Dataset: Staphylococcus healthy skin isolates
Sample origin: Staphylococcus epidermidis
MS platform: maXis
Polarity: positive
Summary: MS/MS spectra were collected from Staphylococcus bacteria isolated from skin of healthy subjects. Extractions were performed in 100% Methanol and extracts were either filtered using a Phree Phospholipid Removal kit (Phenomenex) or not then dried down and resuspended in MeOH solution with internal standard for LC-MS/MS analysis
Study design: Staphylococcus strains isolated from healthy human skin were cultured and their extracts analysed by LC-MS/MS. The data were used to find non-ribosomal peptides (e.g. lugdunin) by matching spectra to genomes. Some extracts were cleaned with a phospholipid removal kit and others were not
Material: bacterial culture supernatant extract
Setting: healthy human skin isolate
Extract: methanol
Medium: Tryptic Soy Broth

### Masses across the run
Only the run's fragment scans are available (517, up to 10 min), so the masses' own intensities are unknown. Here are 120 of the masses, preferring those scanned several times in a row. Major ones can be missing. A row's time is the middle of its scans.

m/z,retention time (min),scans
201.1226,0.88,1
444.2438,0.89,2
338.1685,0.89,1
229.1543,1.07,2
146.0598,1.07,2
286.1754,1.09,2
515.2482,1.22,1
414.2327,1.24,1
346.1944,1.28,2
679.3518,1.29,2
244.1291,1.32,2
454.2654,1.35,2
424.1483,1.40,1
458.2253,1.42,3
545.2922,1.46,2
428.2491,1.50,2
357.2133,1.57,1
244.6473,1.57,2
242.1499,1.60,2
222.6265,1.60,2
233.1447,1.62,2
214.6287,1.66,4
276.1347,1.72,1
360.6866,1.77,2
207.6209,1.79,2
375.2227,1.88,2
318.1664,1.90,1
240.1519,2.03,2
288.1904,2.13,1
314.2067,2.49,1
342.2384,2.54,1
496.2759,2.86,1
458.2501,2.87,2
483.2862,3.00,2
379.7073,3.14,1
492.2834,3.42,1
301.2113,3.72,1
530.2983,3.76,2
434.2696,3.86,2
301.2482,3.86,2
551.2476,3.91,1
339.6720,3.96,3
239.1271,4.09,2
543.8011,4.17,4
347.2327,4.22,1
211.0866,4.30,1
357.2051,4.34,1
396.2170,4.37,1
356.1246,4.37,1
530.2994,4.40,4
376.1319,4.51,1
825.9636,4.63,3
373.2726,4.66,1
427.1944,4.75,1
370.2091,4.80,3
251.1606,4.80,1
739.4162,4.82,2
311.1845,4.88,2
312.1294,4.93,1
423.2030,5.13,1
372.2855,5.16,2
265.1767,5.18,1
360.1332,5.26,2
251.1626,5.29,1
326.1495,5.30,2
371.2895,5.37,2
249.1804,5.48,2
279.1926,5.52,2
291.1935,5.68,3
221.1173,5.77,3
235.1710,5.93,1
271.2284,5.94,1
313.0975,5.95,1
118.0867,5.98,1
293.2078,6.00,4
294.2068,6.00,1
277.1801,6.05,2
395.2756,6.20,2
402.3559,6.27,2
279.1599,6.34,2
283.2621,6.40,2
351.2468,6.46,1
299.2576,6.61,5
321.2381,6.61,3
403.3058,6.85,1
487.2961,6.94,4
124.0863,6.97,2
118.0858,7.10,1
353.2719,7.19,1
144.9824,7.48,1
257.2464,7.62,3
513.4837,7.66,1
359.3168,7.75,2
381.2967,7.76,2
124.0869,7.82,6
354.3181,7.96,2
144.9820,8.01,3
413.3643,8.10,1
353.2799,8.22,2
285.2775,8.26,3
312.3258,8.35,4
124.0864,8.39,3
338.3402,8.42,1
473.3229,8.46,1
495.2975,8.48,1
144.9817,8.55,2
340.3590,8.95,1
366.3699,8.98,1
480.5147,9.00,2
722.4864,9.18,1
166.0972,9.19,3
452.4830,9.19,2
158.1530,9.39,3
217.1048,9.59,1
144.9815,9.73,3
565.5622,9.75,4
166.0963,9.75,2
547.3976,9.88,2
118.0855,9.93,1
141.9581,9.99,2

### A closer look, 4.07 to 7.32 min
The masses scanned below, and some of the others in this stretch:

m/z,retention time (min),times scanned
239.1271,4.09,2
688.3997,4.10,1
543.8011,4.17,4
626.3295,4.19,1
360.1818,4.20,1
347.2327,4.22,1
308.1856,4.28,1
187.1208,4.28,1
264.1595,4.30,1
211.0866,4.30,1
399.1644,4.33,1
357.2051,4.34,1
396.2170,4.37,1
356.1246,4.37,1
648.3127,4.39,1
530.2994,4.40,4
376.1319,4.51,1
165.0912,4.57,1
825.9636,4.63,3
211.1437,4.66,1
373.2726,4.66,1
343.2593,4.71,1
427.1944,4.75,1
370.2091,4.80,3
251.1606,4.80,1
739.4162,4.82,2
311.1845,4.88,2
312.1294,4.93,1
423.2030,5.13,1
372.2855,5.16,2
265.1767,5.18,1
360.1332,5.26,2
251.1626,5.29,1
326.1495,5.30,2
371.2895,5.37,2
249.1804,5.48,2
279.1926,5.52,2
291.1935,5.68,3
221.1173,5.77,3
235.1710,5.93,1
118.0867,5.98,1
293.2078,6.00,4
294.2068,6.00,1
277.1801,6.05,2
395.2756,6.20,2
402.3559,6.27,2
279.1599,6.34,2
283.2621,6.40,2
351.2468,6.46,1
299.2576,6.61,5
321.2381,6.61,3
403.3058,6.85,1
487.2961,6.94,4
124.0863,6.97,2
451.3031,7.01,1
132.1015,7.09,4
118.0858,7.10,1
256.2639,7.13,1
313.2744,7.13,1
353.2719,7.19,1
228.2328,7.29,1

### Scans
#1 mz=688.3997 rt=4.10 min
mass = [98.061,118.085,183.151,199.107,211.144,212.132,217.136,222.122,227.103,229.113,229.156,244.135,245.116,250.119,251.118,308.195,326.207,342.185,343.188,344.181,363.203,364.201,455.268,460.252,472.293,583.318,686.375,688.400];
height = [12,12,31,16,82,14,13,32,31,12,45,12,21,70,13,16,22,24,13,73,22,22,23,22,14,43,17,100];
By mass alone: 118.085 C5H12NO2+.

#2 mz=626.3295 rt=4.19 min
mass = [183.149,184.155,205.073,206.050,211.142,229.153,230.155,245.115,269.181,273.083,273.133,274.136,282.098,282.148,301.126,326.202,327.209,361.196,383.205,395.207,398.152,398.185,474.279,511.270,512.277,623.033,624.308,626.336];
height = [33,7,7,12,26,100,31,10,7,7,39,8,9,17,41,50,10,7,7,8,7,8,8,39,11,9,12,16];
Likely formula C31H43N7O7 ([M+H]+, ion C31H44N7O7+). (p = 0.88). Likely class: Carboxylic acids and derivatives. A better scan would help confirm this.
Peak formulas, by exact mass: 626.336: C31H44N7O7+ precursor; 398.185: C20H24N5O4+; 326.202: C11H28N5O6+; 273.083: C9H13N4O6+; 269.181: C9H25N4O5+; 229.153: C11H21N2O3+; 183.149: C10H19N2O+

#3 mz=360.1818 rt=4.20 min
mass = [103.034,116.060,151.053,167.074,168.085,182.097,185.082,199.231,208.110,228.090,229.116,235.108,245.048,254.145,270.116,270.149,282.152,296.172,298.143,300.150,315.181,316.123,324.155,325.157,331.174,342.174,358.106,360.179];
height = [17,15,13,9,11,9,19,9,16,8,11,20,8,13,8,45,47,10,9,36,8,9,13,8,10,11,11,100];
Ion formula probably C20H26NO5+. A better scan would help confirm this.

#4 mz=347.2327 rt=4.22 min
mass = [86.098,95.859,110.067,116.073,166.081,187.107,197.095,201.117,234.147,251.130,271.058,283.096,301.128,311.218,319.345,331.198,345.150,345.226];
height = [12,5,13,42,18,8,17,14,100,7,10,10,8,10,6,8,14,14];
The ion is C20H31N2O3+. A better scan would help confirm this.

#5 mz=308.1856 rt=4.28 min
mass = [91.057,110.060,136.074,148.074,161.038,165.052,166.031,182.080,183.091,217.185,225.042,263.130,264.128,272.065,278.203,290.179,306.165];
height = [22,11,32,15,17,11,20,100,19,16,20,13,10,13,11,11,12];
Tentatively Tyr-C8:0, CCCCCCCC(=O)NC(Cc1ccc(O)cc1)C(=O)O or a related isomer (C17H25NO4, [M+H]+). (p = 0.51). Likely class: Carboxylic acids and derivatives.
Possible structures for C17H25NO4 [M+H]+ (probability): Tyr-C8:0, CCCCCCCC(=O)NC(Cc1ccc(O)cc1)C(=O)O, p=0.36; none of these, p=0.64
Peak formulas, by exact mass: 263.130: C15H19O4+ (loss of C2H7N); 182.080: C9H12NO3+; 148.074: C9H10NO+; 136.074: C8H10NO+; 110.060: C6H8NO+

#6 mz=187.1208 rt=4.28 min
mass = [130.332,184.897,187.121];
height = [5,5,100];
The ion is C10H16N2Na+. Another ion of the same compound would help confirm this.

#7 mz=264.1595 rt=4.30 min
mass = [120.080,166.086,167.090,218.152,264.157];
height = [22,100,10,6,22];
Tentatively Phe-C6:0, CCCCCC(=O)NC(Cc1ccccc1)C(=O)O (C15H21NO3, [M+H]+). (p = 0.64).
Possible structures for C15H21NO3 [M+H]+ (probability): Phe-C6:0, CCCCCC(=O)NC(Cc1ccccc1)C(=O)O, p=0.64; 2-(4-methylpentanoylamino)-3-phenylpropanoic acid, CC(C)CCC(=O)NC(Cc1ccccc1)C(=O)O, p=0.07; none of these, p=0.29
Peak formulas, by exact mass: 264.157: C15H22NO3+ precursor; 218.152: C14H20NO+ (loss of CH2O2); 166.086: C9H12NO2+ (loss of C6H10O); 120.080: C8H10N+

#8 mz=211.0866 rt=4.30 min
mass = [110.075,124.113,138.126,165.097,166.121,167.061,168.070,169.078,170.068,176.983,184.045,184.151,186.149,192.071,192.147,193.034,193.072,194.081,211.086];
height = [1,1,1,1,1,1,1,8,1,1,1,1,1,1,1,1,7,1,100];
[M+H]+ of C13H10N2O, probably 1-acetyl beta carboline, CC(=O)c1nccc2c1[nH]c1ccccc12. A better scan would help confirm this. (p = 0.88).
Possible structures for C13H10N2O [M+H]+ (probability): 1-acetyl beta carboline, CC(=O)c1nccc2c1[nH]c1ccccc12, p=0.88; none of these, p=0.12
Peak formulas, by exact mass: 211.086: C13H11N2O+ precursor; 169.078: C11H9N2+ (loss of C2H2O); 167.061: C11H7N2+ (loss of C2H4O)

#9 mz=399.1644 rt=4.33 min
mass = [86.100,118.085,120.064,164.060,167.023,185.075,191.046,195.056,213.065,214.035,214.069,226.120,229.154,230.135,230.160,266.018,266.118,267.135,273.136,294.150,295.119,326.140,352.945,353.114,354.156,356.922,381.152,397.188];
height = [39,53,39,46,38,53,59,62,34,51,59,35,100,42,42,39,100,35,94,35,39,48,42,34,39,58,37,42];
Likely formula C20H22N4O5 ([M+H]+, ion C20H23N4O5+). A better scan would help confirm this. (p = 0.88).
Possible structures for C20H22N4O5 [M+H]+ (probability): CC(C)C(NC(=O)c1cc2c(cn1)[nH]c1ccccc12)C(=O)NC(CO)C(=O)O (in silico), p=0.18; none of these, p=0.82
Peak formulas, by exact mass: 381.152: C20H21N4O4+ (loss of H2O); 353.114: C19H17N2O5+ (loss of CH6N2); 326.140: C19H20NO4+ (loss of CH3N3O); 295.119: C16H15N4O2+; 294.150: C19H20NO2+; 266.118: C17H16NO2+; 213.065: C12H9N2O2+; 195.056: C12H7N2O+; 191.046: C9H7N2O3+; 118.085: C5H12NO2+

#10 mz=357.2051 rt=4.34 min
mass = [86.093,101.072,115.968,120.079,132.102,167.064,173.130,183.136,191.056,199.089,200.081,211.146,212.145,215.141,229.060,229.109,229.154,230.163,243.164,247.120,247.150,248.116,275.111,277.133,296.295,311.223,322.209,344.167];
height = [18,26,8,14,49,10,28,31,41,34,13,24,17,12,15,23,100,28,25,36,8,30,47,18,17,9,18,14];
Losses from the precursor: C6H10O4 to 211.146. By mass alone: 101.072 C4H9N2O+.

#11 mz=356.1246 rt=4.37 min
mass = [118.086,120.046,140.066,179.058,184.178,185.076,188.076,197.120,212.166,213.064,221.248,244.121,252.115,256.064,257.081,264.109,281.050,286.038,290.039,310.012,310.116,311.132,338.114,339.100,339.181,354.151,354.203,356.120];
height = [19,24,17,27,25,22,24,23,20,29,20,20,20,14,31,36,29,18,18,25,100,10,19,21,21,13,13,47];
Losses from the precursor: NH3 to 339.100, H2O to 338.114. By mass alone: 118.086 C5H12NO2+.

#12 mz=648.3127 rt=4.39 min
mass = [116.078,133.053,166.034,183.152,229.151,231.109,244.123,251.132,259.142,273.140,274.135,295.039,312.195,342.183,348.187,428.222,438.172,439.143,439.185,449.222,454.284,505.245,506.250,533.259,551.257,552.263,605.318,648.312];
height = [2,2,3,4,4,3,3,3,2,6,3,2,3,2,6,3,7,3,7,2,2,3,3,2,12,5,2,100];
Likely formula C31H43N7O7 ([M+Na]+, ion C31H43N7NaO7+). Another ion of the same compound would help confirm this. (p = 0.78).
Peak formulas, by exact mass: 648.312: C31H43N7NaO7+ precursor; 439.143: C21H24N2NaO7+; 251.132: C8H19N4O5+; 244.123: C5H18N5O6+; 229.151: C9H22N2NaO3+

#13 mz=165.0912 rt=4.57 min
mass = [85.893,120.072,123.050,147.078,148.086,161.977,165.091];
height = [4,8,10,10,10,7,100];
The ion is C10H13O2+. A better scan would help confirm this.

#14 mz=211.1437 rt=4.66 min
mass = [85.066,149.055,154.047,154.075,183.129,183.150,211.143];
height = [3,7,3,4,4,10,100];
Likely formula C11H18N2O2 ([M+H]+, ion C11H19N2O2+).

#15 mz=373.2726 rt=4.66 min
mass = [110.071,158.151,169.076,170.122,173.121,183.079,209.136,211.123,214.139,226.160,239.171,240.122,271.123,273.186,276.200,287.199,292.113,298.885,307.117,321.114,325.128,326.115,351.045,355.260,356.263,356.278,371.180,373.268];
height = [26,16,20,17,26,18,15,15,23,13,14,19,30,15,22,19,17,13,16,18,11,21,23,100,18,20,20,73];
Ion formula probably C24H37O3+. Much of the strong signal is not assigned to this ion.

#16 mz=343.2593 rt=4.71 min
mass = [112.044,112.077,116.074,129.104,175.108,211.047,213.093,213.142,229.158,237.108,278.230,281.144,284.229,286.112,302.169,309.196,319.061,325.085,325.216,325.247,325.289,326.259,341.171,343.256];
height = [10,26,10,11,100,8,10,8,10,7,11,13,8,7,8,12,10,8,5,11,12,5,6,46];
Ion formula probably C18H35N2O4+. A better scan would help confirm this. (p = 0.71).
Peak formulas, by exact mass: 343.256: C18H35N2O4+ precursor; 325.247: C18H33N2O3+ (loss of H2O); 278.230: C14H32NO4+ (loss of C4H3N); 229.158: C16H21O+; 175.108: C7H15N2O3+; 129.104: C6H13N2O+; 112.077: C6H10NO+

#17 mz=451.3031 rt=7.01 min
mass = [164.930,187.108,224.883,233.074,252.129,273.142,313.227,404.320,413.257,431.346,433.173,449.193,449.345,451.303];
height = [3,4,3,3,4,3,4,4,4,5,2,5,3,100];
Ion formula probably C24H44NaO6+. Another ion of the same compound would help confirm this.

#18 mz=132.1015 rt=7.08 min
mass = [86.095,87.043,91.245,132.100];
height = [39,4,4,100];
Likely formula C6H13NO2 ([M+H]+, ion C6H14NO2+). (p = 0.99). Likely class: Carboxylic acids and derivatives.
Possible structures for C6H13NO2 [M+H]+ (probability): Leucine, CC(C)CC(N)C(=O)O, p=0.27; Isoleucine, CCC(C)C(N)C(=O)O, p=0.07; Norleucine, CCCCC(N)C(=O)O, p=0.03; none of these, p=0.63
Peak formulas, by exact mass: 132.100: C6H14NO2+ precursor; 87.043: C4H7O2+ (loss of C2H7N); 86.095: C5H12N+ (loss of CH2O2)

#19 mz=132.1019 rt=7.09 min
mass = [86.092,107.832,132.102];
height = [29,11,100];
The ion is C6H14NO2+. A better scan would help confirm this.

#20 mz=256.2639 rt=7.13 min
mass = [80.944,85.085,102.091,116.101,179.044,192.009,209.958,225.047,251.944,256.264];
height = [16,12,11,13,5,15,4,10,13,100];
Ion formula probably C16H34NO+. A better scan would help confirm this.

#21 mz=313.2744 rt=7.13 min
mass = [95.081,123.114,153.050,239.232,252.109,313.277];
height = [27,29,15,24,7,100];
Ion formula probably C19H37O3+.

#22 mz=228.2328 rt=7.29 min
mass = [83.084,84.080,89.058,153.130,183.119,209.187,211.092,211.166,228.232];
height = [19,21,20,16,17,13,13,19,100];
Ion formula probably C14H30NO+. A better scan would help confirm this.

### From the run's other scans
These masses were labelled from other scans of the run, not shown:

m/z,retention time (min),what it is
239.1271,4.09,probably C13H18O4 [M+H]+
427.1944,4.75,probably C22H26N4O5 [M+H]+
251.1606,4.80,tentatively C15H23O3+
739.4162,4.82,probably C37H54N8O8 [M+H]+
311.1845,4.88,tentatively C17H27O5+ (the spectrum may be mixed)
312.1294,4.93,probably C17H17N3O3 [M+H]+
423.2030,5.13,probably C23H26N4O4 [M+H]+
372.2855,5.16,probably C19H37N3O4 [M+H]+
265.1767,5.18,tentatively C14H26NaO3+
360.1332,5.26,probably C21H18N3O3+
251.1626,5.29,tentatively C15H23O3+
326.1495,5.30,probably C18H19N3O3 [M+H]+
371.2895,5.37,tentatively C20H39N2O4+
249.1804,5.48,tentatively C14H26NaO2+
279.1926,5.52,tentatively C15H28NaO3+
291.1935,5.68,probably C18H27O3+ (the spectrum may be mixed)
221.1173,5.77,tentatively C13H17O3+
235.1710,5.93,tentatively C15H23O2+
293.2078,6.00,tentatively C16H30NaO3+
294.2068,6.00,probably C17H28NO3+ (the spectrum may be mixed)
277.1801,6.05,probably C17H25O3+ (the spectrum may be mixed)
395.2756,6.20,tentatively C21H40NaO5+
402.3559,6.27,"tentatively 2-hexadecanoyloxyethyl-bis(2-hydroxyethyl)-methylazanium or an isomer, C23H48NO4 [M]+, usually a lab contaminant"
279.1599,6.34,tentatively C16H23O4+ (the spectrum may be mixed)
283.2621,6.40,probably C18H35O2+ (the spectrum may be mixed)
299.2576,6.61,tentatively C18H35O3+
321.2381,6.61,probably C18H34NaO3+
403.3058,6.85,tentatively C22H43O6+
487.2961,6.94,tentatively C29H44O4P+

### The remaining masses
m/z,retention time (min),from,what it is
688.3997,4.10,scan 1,unlabelled
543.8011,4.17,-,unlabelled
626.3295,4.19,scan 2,probably C31H43N7O7 [M+H]+
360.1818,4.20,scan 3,tentatively C20H26NO5+
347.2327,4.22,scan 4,probably C20H31N2O3+
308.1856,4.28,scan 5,"tentatively Tyr-C8:0 or an isomer, C17H25NO4 [M+H]+"
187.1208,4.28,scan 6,probably C10H16N2Na+
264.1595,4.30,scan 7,"tentatively Phe-C6:0, C15H21NO3 [M+H]+"
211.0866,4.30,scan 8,"likely 1-acetyl beta carboline, C13H10N2O [M+H]+"
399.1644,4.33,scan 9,probably C20H22N4O5 [M+H]+
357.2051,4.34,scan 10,unlabelled
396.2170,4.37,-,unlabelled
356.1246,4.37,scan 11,unlabelled
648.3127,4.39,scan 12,probably C31H43N7O7 [M+Na]+
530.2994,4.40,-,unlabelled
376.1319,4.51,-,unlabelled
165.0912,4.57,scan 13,probably C10H13O2+
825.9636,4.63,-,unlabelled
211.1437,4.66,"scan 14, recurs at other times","probably C11H18N2O2 [M+H]+ (perhaps background, or a peak's tail)"
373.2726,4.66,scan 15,tentatively C24H37O3+ (the spectrum may be mixed)
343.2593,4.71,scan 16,tentatively C18H35N2O4+
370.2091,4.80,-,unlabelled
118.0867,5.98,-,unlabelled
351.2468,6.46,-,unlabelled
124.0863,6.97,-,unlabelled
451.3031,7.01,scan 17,tentatively C24H44NaO6+
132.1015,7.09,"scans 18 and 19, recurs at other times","probably C6H13NO2 [M+H]+ (perhaps background, or a peak's tail)"
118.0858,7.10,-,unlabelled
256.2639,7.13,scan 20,tentatively C16H34NO+
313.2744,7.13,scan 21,tentatively C19H37O3+
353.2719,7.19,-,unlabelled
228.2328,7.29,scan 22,tentatively C14H30NO+